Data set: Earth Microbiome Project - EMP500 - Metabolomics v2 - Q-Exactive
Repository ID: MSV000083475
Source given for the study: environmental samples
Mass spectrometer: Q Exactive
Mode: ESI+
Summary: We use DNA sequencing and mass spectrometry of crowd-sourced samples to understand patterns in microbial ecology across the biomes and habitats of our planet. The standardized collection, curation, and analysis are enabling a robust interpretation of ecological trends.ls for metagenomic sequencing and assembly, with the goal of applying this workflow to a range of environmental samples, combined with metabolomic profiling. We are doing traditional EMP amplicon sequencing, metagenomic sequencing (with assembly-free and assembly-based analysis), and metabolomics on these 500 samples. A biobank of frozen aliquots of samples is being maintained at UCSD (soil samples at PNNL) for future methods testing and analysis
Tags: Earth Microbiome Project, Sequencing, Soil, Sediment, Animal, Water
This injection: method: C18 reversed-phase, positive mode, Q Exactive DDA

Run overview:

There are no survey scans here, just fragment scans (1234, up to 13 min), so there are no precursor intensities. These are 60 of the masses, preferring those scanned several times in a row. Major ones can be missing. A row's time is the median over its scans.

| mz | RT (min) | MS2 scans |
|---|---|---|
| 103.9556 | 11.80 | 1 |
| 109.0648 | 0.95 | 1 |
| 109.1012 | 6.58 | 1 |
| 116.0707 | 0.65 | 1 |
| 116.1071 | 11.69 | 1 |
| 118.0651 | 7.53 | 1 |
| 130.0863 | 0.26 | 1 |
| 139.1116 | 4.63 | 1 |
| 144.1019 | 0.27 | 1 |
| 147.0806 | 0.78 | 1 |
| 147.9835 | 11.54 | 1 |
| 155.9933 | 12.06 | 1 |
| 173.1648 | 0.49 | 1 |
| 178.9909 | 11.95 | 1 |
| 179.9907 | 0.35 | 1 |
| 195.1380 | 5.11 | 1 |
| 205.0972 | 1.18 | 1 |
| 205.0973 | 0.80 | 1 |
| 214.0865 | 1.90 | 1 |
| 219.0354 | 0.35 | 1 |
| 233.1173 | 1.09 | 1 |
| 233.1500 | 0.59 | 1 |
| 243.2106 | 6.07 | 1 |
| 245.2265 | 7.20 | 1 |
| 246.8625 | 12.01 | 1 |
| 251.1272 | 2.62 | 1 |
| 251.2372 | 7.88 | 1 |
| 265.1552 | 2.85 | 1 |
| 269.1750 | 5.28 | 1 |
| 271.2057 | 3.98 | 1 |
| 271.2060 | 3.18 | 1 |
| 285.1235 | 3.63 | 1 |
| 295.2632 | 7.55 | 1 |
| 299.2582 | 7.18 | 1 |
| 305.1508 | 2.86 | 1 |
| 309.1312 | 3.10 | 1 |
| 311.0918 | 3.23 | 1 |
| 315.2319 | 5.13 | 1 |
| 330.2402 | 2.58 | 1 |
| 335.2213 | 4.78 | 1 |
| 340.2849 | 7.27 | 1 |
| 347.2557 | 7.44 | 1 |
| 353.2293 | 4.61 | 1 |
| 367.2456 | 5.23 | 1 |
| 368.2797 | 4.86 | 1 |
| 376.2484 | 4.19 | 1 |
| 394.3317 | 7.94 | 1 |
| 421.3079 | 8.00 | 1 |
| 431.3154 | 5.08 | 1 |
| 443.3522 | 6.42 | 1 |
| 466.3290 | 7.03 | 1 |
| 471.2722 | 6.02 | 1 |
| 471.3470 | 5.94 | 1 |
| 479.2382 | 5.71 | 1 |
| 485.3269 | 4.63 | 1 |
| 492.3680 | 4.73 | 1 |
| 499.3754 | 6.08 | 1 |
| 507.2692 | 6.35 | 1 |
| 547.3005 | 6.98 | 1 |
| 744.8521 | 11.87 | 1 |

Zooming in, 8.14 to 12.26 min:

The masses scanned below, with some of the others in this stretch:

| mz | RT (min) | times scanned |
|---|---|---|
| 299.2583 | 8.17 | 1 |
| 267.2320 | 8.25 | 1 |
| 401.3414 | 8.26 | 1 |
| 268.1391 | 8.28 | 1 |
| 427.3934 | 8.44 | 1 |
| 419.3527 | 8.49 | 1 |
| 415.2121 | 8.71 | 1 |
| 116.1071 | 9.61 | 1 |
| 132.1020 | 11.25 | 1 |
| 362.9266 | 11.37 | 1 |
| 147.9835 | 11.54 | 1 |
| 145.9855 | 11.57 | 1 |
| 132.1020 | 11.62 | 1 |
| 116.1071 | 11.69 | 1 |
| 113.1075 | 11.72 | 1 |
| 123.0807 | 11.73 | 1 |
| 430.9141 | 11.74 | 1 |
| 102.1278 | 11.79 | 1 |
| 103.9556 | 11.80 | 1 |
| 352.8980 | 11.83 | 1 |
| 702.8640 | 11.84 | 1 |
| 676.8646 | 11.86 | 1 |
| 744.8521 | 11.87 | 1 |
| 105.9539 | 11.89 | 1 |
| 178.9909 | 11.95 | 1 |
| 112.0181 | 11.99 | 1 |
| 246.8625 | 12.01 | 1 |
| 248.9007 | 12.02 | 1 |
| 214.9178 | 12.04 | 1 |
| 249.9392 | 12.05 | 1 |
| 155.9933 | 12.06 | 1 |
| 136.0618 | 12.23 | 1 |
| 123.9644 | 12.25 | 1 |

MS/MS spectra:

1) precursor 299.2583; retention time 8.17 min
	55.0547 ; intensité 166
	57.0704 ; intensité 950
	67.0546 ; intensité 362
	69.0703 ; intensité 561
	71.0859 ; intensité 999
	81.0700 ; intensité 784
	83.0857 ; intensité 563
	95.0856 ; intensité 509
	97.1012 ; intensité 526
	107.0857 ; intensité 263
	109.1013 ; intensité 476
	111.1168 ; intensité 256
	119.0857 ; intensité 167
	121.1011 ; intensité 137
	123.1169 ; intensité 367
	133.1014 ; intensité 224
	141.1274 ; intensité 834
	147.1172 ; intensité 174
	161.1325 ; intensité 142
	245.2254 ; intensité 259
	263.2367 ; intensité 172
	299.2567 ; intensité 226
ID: Ion C18H35O3+, likely [M+H]+ of C18H34O3; structure open. Class: Fatty Acyls.
Peak formulas, by exact mass: 299.2567 = C18H35O3+ (precursor); 263.2367 = C18H31O+; 161.1325 = C12H17+; 147.1172 = C11H15+; 141.1274 = C9H17O+; 123.1169 = C9H15+; 119.0857 = C9H11+; 111.1168 = C8H15+; 109.1013 = C8H13+; 107.0857 = C8H11+; 97.1012 = C7H13+; 95.0856 = C7H11+; 83.0857 = C6H11+; 81.0700 = C6H9+; 71.0859 = C5H11+; 69.0703 = C5H9+; 67.0546 = C5H7+; 57.0704 = C4H9+; 55.0547 = C4H7+

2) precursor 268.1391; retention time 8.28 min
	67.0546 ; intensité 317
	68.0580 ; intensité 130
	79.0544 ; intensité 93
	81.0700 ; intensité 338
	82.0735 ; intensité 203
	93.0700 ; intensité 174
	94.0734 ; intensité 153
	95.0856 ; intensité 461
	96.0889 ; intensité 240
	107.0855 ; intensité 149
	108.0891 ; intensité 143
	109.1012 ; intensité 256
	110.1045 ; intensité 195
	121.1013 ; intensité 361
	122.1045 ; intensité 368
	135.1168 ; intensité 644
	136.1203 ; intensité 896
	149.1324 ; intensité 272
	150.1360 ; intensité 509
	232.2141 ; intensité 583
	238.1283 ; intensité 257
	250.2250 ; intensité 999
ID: Losses from the precursor: CH2O to 238.1283. Low-mass fragments fit 67.0546 C5H7+.

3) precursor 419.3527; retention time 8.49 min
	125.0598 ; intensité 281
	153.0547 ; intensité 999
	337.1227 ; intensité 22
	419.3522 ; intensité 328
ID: Ion C27H47O3+, likely [M+H]+ of C27H46O3; structure open.
Peak formulas, by exact mass: 419.3522 = C27H47O3+ (precursor); 153.0547 = C8H9O3+; 125.0598 = C7H9O2+
Ranked candidates for C27H46O3 [M+H]+: CCCCCCCCCCCCCCCCCCCCC1=CC(=O)C=C(OC)C1=O (in silico), p=0.08; COc1c(O)cc(O)cc1CCC(C)CCCC(C)CCCC(C)CCC=C(C)C, p=0.04; something else, p=0.88

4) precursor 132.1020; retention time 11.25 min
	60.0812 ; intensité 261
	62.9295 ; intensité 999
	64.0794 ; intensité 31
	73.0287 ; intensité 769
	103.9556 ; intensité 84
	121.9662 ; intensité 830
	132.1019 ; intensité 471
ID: Ion C6H14NO2+, likely [M]+ of C6H14NO2; structure open. Some main peaks are unassigned, so the spectrum may be mixed.

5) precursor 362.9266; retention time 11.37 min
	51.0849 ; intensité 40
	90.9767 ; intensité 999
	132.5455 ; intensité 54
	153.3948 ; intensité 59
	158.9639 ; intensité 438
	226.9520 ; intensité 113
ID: Reads as salt cluster ion.

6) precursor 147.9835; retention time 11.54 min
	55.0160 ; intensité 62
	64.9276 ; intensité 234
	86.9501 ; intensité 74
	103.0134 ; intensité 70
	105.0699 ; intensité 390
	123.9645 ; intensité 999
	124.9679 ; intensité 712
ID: Reads as inorganic or metal-containing ion.

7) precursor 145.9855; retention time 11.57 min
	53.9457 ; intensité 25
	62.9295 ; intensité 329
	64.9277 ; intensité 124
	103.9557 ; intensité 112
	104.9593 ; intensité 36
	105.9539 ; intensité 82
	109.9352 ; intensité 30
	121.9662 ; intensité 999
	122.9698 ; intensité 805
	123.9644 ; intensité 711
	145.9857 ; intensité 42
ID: Reads as inorganic or metal-containing ion.

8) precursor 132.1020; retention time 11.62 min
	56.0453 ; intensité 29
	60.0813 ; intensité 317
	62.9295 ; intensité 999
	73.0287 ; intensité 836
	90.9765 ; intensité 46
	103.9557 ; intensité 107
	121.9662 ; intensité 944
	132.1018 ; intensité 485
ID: Ion C6H14NO2+, likely [M]+ of C6H14NO2; structure open. Some main peaks are unassigned, so the spectrum may be mixed.

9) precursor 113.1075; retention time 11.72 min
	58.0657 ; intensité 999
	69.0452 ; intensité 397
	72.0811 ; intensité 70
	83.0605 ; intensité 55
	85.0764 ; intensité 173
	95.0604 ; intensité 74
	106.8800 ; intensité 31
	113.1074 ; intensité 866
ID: Ion C6H13N2+, likely [M+H]+ of C6H12N2; structure open. Class: Organonitrogen compounds.
Peak formulas, by exact mass: 113.1074 = C6H13N2+ (precursor); 85.0764 = C4H9N2+; 83.0605 = C4H7N2+; 72.0811 = C4H10N+; 69.0452 = C3H5N2+; 58.0657 = C3H8N+
Ranked candidates for C6H13N2 [M]+: cyanomethyl-ethyl-dimethylazanium, CC[N+](C)(C)CC#N, p=0.15; something else, p=0.85

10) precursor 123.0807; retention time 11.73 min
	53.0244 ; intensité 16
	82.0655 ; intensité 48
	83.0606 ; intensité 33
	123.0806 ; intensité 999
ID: Tentative composition C8H11O+. This scan alone may not settle the call.

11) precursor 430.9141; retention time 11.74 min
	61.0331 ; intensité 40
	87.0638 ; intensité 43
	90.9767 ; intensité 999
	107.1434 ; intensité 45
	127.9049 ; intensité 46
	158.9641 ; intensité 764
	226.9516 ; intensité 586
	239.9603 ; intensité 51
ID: Reads as salt cluster ion.

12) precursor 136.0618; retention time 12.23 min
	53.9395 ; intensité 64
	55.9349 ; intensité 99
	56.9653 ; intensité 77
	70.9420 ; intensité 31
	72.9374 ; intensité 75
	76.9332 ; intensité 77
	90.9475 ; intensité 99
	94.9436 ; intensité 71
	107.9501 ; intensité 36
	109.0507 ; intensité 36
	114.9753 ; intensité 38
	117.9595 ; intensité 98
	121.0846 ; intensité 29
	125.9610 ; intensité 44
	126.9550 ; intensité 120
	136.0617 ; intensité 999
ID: Reads as inorganic or metal-containing ion.

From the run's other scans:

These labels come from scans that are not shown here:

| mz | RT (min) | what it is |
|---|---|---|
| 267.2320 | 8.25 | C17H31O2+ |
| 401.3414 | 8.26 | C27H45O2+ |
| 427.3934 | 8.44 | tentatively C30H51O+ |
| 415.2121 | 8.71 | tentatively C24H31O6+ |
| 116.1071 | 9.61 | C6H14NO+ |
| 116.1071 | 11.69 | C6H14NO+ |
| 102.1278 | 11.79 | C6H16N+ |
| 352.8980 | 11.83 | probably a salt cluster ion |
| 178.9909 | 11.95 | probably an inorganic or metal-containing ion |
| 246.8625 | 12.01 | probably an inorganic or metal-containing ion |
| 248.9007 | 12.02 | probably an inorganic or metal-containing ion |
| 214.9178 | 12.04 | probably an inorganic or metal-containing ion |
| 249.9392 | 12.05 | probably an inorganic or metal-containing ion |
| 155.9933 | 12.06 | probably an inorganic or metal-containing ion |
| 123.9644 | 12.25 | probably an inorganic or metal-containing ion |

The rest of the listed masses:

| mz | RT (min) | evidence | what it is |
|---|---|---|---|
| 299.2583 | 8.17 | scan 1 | probably C18H34O3 [M+H]+ |
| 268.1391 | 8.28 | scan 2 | not assigned |
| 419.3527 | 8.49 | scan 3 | probably C27H46O3 [M+H]+ |
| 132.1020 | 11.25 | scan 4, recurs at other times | probably C6H14NO2 [M]+ (the spectrum may be mixed) (perhaps background, or a peak's tail) |
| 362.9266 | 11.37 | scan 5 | probably a salt cluster ion |
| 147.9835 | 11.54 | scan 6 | probably an inorganic or metal-containing ion |
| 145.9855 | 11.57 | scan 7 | probably an inorganic or metal-containing ion |
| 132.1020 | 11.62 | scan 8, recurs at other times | probably C6H14NO2 [M]+ (the spectrum may be mixed) (perhaps background, or a peak's tail) |
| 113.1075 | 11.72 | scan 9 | probably C6H12N2 [M+H]+ |
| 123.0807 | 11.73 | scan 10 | tentatively C8H11O+ |
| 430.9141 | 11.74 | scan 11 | probably a salt cluster ion |
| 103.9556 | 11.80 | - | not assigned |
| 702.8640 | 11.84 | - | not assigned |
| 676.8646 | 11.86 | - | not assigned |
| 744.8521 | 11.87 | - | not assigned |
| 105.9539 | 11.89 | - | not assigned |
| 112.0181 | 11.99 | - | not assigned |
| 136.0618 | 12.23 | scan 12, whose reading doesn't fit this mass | not assigned |